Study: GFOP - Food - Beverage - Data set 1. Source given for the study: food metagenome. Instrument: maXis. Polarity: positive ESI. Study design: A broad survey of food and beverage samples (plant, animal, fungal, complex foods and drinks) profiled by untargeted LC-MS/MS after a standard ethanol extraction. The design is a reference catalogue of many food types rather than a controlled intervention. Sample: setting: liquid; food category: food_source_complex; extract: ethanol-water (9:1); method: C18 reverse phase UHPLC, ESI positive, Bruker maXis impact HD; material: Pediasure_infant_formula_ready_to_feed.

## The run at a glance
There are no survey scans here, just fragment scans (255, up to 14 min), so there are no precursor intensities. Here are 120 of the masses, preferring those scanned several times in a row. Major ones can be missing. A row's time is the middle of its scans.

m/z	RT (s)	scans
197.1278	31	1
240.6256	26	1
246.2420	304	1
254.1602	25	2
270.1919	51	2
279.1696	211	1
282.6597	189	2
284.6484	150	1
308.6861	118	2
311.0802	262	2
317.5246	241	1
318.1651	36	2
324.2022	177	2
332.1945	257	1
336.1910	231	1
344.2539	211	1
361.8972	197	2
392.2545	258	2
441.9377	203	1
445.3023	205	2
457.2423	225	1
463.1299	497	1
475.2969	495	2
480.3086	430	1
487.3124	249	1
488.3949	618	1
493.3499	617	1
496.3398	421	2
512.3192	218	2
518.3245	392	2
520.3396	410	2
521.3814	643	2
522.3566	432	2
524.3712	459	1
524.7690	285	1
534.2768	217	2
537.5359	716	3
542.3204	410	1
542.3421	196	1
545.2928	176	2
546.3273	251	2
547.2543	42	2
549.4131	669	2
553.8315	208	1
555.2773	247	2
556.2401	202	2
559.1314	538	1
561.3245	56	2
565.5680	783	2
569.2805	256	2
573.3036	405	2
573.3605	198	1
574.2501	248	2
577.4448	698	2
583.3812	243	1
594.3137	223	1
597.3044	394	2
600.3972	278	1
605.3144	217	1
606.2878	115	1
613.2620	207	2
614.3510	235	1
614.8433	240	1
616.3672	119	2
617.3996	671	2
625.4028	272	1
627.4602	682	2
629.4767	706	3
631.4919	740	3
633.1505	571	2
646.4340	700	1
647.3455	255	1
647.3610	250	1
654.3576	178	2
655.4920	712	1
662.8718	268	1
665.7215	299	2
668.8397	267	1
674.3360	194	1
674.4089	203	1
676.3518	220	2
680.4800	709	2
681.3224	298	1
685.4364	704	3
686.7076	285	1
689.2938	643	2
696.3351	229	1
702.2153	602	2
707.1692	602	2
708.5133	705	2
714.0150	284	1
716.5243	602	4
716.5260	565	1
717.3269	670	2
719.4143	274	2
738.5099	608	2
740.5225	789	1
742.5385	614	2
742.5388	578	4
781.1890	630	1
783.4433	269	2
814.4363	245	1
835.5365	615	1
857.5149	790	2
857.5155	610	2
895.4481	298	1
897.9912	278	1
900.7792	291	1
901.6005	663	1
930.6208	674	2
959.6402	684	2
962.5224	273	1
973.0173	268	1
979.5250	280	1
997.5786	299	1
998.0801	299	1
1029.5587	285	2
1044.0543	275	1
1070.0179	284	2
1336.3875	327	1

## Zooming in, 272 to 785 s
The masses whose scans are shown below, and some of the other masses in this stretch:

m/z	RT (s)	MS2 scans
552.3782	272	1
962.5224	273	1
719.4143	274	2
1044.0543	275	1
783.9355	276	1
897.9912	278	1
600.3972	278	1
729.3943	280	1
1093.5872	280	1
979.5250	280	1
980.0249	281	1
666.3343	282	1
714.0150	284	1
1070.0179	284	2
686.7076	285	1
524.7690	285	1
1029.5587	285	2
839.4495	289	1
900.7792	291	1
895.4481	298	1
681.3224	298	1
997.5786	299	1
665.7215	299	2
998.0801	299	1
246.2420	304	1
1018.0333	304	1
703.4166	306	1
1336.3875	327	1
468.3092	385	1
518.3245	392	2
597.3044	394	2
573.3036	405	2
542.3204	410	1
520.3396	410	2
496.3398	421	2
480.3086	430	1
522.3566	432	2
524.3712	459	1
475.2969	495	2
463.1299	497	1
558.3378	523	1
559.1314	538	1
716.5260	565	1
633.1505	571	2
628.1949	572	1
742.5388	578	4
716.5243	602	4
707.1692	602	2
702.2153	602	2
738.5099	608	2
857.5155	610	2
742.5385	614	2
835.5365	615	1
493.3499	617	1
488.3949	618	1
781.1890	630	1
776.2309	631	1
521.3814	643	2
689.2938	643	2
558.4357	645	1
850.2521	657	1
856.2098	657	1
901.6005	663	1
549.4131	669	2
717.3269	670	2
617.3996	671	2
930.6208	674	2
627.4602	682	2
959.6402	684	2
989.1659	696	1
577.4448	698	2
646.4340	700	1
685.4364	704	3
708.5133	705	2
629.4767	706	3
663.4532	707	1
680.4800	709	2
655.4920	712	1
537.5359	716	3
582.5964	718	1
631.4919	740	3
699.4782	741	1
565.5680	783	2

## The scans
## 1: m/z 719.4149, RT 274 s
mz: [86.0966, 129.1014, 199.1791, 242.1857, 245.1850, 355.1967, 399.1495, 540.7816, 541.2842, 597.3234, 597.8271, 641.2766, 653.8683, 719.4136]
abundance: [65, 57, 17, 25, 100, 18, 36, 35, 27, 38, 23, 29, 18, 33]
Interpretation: Small ions: 86.0966 C5H12N+.

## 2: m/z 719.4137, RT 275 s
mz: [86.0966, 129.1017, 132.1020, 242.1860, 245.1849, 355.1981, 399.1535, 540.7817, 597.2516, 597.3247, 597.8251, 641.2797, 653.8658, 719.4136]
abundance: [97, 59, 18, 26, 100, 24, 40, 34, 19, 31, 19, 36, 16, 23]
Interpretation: Small ions: 132.1020 C6H14NO2+, 86.0966 C5H12N+.

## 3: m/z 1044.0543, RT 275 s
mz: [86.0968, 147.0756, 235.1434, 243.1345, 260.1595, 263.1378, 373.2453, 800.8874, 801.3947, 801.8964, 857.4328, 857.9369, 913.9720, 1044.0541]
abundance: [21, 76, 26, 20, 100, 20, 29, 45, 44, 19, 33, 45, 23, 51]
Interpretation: Small ions: 147.0756 C5H11N2O3+, 86.0968 C5H12N+.

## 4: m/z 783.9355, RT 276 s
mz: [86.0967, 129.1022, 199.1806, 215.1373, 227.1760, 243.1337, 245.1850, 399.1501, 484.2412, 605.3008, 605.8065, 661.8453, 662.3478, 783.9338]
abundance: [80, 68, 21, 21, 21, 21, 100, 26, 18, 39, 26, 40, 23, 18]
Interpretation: Small ions: 129.1022 C6H13N2O+, 86.0967 C5H12N+.

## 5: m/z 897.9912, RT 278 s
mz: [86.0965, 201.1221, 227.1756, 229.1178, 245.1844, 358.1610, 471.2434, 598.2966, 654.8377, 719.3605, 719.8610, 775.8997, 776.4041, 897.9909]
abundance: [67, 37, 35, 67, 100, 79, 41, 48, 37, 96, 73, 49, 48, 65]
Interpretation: Small ions: 86.0965 C5H12N+.

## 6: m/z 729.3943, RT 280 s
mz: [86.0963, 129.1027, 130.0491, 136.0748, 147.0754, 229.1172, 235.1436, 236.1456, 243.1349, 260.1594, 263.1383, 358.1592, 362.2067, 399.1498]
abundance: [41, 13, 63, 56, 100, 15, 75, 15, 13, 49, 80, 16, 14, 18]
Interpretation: Small ions: 147.0754 C5H11N2O3+, 130.0491 C5H8NO3+, 86.0963 C5H12N+.

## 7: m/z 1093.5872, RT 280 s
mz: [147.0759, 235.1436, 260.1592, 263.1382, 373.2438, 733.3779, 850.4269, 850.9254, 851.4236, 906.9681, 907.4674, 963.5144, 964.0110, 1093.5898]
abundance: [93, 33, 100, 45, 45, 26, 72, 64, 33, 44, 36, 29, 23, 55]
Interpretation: Small ions: 147.0759 C5H11N2O3+.

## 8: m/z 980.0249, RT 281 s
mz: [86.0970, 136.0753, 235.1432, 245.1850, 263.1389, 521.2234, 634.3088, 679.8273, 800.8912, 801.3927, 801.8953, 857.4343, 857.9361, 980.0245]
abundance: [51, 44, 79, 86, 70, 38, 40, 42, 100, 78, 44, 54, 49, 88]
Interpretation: Small ions: 136.0753 C8H10NO+, 86.0970 C5H12N+.

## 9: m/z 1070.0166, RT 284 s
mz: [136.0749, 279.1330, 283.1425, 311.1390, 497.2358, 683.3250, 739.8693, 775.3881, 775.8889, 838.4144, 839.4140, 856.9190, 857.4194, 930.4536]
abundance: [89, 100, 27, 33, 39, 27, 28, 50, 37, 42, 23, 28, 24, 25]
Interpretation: Unknown.

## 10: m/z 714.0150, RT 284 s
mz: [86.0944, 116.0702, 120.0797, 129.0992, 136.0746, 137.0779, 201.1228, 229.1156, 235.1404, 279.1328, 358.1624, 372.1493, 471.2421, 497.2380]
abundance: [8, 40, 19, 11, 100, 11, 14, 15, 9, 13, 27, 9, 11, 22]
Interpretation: Small ions: 120.0797 C8H10N+, 116.0702 C5H10NO2+.

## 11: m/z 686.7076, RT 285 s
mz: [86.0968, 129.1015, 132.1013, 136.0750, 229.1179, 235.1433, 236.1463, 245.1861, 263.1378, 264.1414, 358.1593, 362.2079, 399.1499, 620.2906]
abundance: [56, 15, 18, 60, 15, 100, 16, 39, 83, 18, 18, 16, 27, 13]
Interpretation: Small ions: 86.0968 C5H12N+.

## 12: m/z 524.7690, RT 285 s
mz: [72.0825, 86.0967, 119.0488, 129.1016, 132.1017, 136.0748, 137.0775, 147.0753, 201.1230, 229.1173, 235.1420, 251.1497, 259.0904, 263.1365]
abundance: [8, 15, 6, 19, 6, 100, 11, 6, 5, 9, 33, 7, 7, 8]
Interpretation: Small ions: 147.0753 C5H11N2O3+, 132.1017 C6H14NO2+, 86.0967 C5H12N+.

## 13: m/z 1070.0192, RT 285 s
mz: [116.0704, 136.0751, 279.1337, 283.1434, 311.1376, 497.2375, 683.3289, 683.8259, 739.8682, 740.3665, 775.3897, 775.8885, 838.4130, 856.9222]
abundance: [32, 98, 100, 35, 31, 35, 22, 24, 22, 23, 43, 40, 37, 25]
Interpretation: Small ions: 116.0704 C5H10NO2+.

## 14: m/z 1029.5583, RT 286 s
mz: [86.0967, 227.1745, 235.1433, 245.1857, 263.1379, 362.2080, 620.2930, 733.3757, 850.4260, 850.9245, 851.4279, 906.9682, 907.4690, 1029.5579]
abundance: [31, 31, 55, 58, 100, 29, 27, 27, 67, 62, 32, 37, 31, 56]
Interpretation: Small ions: 86.0967 C5H12N+.

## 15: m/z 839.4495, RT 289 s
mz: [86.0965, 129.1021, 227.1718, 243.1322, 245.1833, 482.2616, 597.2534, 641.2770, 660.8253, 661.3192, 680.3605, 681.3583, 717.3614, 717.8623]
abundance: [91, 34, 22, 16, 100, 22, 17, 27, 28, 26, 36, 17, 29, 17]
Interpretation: Small ions: 129.1021 C6H13N2O+, 86.0965 C5H12N+.

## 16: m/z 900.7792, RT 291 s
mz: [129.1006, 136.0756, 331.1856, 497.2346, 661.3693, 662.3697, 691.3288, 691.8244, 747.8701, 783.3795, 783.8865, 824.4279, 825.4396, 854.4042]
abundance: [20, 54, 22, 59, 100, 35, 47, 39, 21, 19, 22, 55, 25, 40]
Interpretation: Small ions: 136.0756 C8H10NO+.

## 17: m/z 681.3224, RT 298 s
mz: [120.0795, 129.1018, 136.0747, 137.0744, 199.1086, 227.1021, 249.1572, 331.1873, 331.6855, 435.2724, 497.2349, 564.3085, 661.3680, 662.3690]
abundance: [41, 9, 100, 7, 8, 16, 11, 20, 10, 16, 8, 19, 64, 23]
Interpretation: Small ions: 129.1018 C6H13N2O+, 120.0795 C8H10N+.

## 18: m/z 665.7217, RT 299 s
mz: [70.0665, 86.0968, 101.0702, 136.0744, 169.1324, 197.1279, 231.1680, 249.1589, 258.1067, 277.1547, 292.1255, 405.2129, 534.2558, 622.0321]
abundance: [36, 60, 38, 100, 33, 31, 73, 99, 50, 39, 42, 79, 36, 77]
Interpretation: Small ions: 101.0702 C4H9N2O+, 86.0968 C5H12N+.

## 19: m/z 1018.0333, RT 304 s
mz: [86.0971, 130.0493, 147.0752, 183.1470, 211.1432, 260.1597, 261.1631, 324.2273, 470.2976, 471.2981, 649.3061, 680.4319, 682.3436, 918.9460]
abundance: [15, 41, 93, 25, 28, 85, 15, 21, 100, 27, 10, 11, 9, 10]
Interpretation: Small ions: 147.0752 C5H11N2O3+, 130.0493 C5H8NO3+.

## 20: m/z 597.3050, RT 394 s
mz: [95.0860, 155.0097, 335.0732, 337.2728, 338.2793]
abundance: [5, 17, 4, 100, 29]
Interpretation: Tentatively the lipid LPI 18:2 (C27H49O12P, [M+H]+).
Peak assignments: 337.2728 = C21H37O3+; 335.0732 = C9H20O11P+; 155.0097 = C3H8O5P+; 95.0860 = C7H11+

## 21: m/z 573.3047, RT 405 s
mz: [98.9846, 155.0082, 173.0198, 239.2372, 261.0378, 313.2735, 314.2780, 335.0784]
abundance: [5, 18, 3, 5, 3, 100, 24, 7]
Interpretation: Likely the lipid LPI 16:0 (C25H49O12P, [M+H]+).
Peak assignments: 313.2735 = C19H37O3+; 239.2372 = C16H31O+; 98.9846 = H4O4P+

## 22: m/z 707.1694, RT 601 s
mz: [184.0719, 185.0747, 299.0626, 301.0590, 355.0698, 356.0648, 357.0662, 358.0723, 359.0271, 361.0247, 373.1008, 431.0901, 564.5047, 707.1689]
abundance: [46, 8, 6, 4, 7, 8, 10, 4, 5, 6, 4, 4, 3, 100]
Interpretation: Likely siloxane background ion. A better scan would help confirm this.

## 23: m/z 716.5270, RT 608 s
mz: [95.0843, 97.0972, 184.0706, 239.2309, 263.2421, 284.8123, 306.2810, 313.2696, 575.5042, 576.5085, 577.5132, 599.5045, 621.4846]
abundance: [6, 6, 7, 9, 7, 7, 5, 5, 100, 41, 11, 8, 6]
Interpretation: Ion formula probably C39H75NO8P+. A better scan would help confirm this.
Peak assignments: 621.4846 = C34H70O7P+ (C5H5NO lost); 575.5042 = C37H67O4+ (C2H8NO4P lost); 95.0843 = C7H11+

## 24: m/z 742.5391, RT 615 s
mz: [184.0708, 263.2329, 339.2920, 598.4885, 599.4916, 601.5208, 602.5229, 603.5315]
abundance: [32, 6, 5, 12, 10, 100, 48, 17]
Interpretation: The ion is C41H77NO8P+.

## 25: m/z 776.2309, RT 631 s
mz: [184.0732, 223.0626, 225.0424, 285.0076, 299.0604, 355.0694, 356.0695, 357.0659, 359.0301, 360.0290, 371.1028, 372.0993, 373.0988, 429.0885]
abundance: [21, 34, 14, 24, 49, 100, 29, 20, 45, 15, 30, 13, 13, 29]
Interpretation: Likely siloxane background ion.

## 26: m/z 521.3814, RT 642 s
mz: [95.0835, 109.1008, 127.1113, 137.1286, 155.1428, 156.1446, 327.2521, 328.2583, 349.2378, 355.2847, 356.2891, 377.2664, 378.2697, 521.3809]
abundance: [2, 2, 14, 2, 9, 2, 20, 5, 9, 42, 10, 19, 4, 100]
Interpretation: Ion formula probably C29H54NaO6+.
Peak assignments: 521.3809 = C29H54NaO6+ precursor; 377.2664 = C21H38NaO4+ (C8H16O2 lost); 355.2847 = C21H39O4+ (C8H15NaO2 lost); 327.2521 = C19H35O4+ (C10H19NaO2 lost); 155.1428 = C10H19O+; 127.1113 = C8H15O+; 109.1008 = C8H13+

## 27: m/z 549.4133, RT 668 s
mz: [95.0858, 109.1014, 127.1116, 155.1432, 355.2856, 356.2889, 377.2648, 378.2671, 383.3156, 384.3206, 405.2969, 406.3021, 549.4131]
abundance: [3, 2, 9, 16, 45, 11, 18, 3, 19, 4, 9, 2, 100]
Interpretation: The ion is C31H58NaO6+.
Peak assignments: 549.4131 = C31H58NaO6+ precursor; 405.2969 = C23H42NaO4+ (C8H16O2 lost); 383.3156 = C23H43O4+ (C8H15NaO2 lost); 377.2648 = C21H38NaO4+ (C10H20O2 lost); 155.1432 = C10H19O+; 127.1116 = C8H15O+; 95.0858 = C7H11+

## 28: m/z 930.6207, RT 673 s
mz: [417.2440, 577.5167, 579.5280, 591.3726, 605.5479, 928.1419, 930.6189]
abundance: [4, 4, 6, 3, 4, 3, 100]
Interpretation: Ion formula probably C51H90NNaO10P+.
Ranked candidates for C51H90NO10P [M+Na]+: CCCCCc1oc(CCCCCCCCCCCCC(=O)OC(COC(=O)CCCCCCCCCCc2oc(CCCCC)c(C)c2C)COP(=O)(O)OCCN)c(C)c1C: 0.16; PE(DiMe(13,5)/DiMe(11,5)), CCCCCc1oc(CCCCCCCCCCCCC(=O)OCC(COP(=O)(O)OCCN)OC(=O)CCCCCCCCCCc2oc(CCCCC)c(C)c2C)c(C)c1C: 0.07; PE(MonoMe(13,5)/MonoMe(13,5)), CCCCCc1cc(C)c(CCCCCCCCCCCCC(=O)OCC(COP(=O)(O)OCCN)OC(=O)CCCCCCCCCCCCc2oc(CCCCC)cc2C)o1: 0.05; PE-NMe(13M5/11D5), CCCCCc1cc(C)c(CCCCCCCCCCCCC(=O)OCC(COP(=O)(O)OCCNC)OC(=O)CCCCCCCCCCc2oc(CCCCC)c(C)c2C)o1: 0.04; not listed: 0.68
Peak assignments: 930.6189 = C51H90NNaO10P+ precursor; 579.5280 = C35H72NaO4+

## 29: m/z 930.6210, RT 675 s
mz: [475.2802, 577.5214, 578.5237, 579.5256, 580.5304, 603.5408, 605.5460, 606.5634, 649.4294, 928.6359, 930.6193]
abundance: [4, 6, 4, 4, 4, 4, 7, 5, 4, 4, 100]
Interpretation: Ion formula probably C51H90NNaO10P+.
Ranked candidates for C51H90NO10P [M+Na]+: CCCCCc1oc(CCCCCCCCCCCCC(=O)OC(COC(=O)CCCCCCCCCCc2oc(CCCCC)c(C)c2C)COP(=O)(O)OCCN)c(C)c1C: 0.11; PE(DiMe(13,5)/DiMe(11,5)), CCCCCc1oc(CCCCCCCCCCCCC(=O)OCC(COP(=O)(O)OCCN)OC(=O)CCCCCCCCCCc2oc(CCCCC)c(C)c2C)c(C)c1C: 0.04; not listed: 0.85
Peak assignments: 930.6193 = C51H90NNaO10P+ precursor; 577.5214 = C40H67NO+•

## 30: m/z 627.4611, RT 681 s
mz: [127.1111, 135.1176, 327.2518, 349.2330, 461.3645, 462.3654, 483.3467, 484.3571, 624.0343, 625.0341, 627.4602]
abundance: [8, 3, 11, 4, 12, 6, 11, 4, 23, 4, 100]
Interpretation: The ion is C37H64NaO6+.

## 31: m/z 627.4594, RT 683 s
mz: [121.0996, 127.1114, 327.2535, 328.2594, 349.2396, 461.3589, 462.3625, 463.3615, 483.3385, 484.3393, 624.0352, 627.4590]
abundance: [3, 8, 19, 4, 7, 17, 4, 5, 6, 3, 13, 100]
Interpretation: Likely formula C37H64O6 ([M+Na]+, ion C37H64NaO6+).

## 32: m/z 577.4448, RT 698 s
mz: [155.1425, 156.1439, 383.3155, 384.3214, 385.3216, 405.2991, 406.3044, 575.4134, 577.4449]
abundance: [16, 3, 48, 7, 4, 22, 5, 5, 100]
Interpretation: Ion formula probably C33H62NaO6+.
Peak assignments: 577.4449 = C33H62NaO6+ precursor; 383.3155 = C23H43O4+ (C10H19NaO2 lost); 155.1425 = C10H19O+

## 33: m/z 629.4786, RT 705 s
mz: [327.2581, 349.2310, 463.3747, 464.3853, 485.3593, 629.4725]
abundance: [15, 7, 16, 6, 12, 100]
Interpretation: Ion formula probably C39H65O6+.
Peak assignments: 629.4725 = C39H65O6+ precursor; 485.3593 = C31H49O4+ (C8H16O2 lost); 464.3853 = C29H52O4+•; 463.3747 = C29H51O4+ (C10H14O2 lost)

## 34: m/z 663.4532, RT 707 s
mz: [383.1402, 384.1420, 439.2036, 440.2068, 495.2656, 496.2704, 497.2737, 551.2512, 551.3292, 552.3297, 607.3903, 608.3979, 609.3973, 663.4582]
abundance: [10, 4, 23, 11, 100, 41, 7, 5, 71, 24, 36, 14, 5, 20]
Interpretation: C42H63O4P, seen as [M+H]+. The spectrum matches Tris(2,4-di-tert-butylphenyl)phosphate, CC(C)(C)c1ccc(OP(=O)(Oc2ccc(C(C)(C)C)cc2C(C)(C)C)Oc2ccc(C(C)(C)C)cc2C(C)(C)C)c(C(C)(C)C)c1 (MSI level 2).
Peak assignments: 663.4582 = C42H64O4P+ precursor; 608.3979 = C38H57O4P+•; 607.3903 = C38H56O4P+ (C4H8 lost); 551.3292 = C34H48O4P+ (C8H16 lost); 495.2656 = C30H40O4P+ (C12H24 lost); 439.2036 = C26H32O4P+; 383.1402 = C22H24O4P+

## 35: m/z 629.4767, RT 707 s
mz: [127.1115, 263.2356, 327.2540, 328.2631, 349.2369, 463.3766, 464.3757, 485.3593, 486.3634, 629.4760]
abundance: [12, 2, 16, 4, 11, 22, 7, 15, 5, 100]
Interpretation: Ion formula probably C39H65O6+.
Peak assignments: 629.4760 = C39H65O6+ precursor; 485.3593 = C31H49O4+ (C8H16O2 lost); 463.3766 = C29H51O4+ (C10H14O2 lost); 349.2369 = C21H33O4+; 263.2356 = C18H31O+; 127.1115 = C8H15O+

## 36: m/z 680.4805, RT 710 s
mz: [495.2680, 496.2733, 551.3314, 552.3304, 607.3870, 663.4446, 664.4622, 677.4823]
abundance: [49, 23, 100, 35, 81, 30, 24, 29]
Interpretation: Comes out with scan 34, and the two masses fit one molecule, C42H63O4P, as [M+H]+ there and [M+NH4]+ here. So this ion is probably C42H67NO4P+.

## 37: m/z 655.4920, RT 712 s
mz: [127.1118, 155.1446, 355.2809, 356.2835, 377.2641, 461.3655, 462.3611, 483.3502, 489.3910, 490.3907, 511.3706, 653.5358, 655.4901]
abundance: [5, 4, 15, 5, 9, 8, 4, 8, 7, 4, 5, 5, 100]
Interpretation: Ion formula probably C39H68NaO6+. A better scan would help confirm this.

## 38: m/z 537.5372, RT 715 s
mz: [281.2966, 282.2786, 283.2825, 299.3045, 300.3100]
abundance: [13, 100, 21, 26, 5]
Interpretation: Tentatively N-[2-(hexadecanoylamino)ethyl]hexadecanamide, CCCCCCCCCCCCCCCC(=O)NCCNC(=O)CCCCCCCCCCCCCCC or a related isomer (C34H68N2O2, [M+H]+).
Peak assignments: 299.3045 = C18H39N2O+; 282.2786 = C18H36NO+

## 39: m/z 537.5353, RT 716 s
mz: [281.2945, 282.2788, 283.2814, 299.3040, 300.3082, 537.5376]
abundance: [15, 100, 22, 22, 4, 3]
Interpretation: Tentatively N-[2-(hexadecanoylamino)ethyl]hexadecanamide, CCCCCCCCCCCCCCCC(=O)NCCNC(=O)CCCCCCCCCCCCCCC or a related isomer (C34H68N2O2, [M+H]+).
Peak assignments: 537.5376 = C34H69N2O2+ precursor; 299.3040 = C18H39N2O+; 282.2788 = C18H36NO+; 281.2945 = C18H37N2+

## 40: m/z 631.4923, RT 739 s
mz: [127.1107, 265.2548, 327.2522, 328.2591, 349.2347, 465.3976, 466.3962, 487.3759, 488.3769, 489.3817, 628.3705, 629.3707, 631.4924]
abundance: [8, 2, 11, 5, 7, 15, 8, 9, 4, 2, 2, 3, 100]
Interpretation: The ion is C37H68NaO6+.
Peak assignments: 631.4924 = C37H68NaO6+ precursor; 487.3759 = C29H52NaO4+ (C8H16O2 lost); 327.2522 = C19H35O4+; 127.1107 = C8H15O+

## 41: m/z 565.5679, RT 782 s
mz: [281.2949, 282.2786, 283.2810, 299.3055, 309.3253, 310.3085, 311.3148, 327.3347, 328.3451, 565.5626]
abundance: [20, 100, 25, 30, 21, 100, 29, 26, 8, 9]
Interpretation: Tentatively N-[2-(hexadecanoylamino)ethyl]octadecanamide, CCCCCCCCCCCCCCCCCC(=O)NCCNC(=O)CCCCCCCCCCCCCCC or a related isomer (C36H72N2O2, [M+H]+).
Peak assignments: 565.5626 = C36H73N2O2+ precursor; 327.3347 = C20H43N2O+; 310.3085 = C20H40NO+; 309.3253 = C20H41N2+; 299.3055 = C18H39N2O+; 282.2786 = C18H36NO+; 281.2949 = C18H37N2+

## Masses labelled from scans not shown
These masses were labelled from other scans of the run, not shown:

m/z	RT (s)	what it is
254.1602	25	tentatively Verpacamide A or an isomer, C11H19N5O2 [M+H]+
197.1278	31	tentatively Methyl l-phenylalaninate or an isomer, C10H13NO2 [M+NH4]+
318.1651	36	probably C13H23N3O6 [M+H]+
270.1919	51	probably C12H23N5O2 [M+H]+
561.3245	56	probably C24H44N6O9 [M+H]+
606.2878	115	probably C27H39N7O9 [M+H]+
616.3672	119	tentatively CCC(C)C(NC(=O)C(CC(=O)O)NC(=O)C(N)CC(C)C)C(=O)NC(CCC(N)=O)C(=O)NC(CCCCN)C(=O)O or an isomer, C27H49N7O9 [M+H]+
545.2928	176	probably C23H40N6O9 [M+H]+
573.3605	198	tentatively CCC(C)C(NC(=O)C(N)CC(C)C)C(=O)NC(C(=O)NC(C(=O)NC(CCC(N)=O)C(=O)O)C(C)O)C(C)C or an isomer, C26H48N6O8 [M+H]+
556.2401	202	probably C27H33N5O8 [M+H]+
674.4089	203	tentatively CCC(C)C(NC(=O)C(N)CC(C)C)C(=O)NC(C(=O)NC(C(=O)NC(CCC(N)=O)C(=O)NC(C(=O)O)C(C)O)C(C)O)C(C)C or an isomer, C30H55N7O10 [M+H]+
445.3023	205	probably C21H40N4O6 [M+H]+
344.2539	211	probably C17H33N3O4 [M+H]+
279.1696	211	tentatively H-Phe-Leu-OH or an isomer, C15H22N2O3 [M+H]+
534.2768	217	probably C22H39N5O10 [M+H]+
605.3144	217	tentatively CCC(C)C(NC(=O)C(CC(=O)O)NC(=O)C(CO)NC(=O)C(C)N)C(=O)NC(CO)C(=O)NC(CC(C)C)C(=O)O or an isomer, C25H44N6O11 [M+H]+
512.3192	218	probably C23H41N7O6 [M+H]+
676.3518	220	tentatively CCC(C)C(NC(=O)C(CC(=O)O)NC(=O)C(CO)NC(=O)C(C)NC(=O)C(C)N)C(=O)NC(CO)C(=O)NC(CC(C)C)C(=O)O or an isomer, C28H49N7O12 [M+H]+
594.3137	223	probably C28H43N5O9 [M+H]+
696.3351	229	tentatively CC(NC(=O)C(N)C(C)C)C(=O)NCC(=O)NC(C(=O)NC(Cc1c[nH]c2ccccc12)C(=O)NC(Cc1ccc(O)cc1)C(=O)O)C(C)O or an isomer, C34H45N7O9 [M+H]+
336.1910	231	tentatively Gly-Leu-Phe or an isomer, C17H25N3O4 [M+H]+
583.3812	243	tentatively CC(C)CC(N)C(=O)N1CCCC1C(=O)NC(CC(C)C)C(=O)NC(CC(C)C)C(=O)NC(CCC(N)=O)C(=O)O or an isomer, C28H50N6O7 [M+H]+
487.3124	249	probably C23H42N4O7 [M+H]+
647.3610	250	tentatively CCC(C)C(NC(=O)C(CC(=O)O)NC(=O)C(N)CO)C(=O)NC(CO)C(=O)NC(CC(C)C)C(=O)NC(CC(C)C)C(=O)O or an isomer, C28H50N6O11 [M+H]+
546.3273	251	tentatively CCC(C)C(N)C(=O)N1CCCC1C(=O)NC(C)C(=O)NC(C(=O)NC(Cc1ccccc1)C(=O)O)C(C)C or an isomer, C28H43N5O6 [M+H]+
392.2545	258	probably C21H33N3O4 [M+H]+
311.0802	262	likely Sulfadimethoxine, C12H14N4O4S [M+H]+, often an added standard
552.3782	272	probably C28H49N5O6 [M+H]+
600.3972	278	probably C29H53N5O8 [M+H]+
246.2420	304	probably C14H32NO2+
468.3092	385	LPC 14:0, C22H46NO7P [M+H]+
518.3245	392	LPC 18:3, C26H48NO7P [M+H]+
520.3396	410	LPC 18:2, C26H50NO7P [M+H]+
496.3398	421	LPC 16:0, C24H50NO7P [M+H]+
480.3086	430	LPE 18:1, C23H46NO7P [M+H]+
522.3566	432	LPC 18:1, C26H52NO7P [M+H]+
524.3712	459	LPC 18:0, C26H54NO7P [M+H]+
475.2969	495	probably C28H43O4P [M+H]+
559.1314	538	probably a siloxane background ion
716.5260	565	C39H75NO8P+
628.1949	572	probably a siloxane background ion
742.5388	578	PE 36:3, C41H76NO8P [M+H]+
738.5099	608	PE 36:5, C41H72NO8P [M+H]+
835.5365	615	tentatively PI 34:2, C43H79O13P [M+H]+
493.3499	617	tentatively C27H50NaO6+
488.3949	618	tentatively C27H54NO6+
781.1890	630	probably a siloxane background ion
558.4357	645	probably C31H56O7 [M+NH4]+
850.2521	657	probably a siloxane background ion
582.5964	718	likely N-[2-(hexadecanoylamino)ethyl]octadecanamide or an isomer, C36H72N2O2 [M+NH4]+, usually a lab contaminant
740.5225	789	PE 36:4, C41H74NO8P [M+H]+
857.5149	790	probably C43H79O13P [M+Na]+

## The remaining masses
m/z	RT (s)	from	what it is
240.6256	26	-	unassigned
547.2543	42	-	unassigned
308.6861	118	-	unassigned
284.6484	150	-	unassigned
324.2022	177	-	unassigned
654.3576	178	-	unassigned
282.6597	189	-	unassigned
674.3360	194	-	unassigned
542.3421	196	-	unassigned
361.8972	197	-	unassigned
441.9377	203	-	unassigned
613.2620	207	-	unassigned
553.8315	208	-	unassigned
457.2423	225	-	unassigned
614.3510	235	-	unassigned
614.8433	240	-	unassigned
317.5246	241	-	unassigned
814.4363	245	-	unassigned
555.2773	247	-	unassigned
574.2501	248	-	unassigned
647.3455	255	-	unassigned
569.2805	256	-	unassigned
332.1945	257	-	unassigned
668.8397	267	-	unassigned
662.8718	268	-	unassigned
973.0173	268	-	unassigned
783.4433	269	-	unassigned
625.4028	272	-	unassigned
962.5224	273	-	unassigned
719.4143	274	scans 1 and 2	unassigned
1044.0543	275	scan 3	unassigned
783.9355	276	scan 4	unassigned
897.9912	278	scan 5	unassigned
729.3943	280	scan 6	unassigned
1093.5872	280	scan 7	unassigned
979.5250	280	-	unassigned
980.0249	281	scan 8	unassigned
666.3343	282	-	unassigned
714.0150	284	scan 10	unassigned
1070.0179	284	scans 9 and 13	unassigned
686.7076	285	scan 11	unassigned
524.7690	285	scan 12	unassigned
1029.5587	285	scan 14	unassigned
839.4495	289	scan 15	unassigned
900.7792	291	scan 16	unassigned
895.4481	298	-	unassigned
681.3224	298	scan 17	unassigned
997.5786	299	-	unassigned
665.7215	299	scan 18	unassigned
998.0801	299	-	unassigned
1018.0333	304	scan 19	unassigned
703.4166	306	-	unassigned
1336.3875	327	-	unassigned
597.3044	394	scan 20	tentatively LPI 18:2, C27H49O12P [M+H]+
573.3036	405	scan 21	likely LPI 16:0, C25H49O12P [M+H]+
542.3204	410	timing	probably [M+Na]+ of the molecule that gives 520.3396 (LPC 18:2)
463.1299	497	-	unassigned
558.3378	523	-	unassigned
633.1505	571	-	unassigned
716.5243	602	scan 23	tentatively C39H75NO8P+
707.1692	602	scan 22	probably a siloxane background ion
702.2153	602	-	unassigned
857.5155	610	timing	probably [M+Na]+ of the molecule that gives 835.5365 (tentatively PI 34:2)
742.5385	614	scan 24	probably C41H77NO8P+
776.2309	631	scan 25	probably a siloxane background ion
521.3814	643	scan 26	tentatively C29H54NaO6+
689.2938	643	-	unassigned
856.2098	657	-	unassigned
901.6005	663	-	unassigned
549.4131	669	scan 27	C31H58NaO6+
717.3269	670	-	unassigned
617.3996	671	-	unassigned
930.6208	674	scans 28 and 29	tentatively C51H90NNaO10P+
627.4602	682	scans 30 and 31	probably C37H64O6 [M+Na]+
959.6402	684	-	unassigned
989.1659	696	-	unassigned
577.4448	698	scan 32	tentatively C33H62NaO6+
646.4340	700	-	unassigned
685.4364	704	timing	probably [M+Na]+ of the molecule that gives 663.4532 (putatively Tris(2,4-di-tert-butylphenyl)phosphate), usually a lab contaminant
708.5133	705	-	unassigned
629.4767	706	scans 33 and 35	tentatively C39H65O6+
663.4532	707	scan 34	putatively Tris(2,4-di-tert-butylphenyl)phosphate, C42H63O4P [M+H]+, usually a lab contaminant
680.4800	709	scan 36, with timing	probably [M+NH4]+ of the molecule that gives 663.4532 (putatively Tris(2,4-di-tert-butylphenyl)phosphate), usually a lab contaminant
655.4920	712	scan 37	tentatively C39H68NaO6+
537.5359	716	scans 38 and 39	tentatively N-[2-(hexadecanoylamino)ethyl]hexadecanamide or an isomer, C34H68N2O2 [M+H]+, usually a lab contaminant
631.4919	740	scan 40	C37H68NaO6+
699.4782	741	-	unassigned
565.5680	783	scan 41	tentatively N-[2-(hexadecanoylamino)ethyl]octadecanamide or an isomer, C36H72N2O2 [M+H]+, usually a lab contaminant

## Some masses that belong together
- At 410 s, 2 masses probably come from one molecule, LPC 18:2 (C26H50NO7P): 520.3396 [M+H]+ and 542.3204 [M+Na]+.
- At 615 s, 2 masses probably come from one molecule, tentatively PI 34:2 (C43H79O13P): 835.5365 [M+H]+ and 857.5155 [M+Na]+.
- At 707 s, 3 masses probably come from one molecule, putatively Tris(2,4-di-tert-butylphenyl)phosphate (C42H63O4P), usually a lab contaminant: 663.4532 [M+H]+, 685.4364 [M+Na]+ and 680.4800 [M+NH4]+.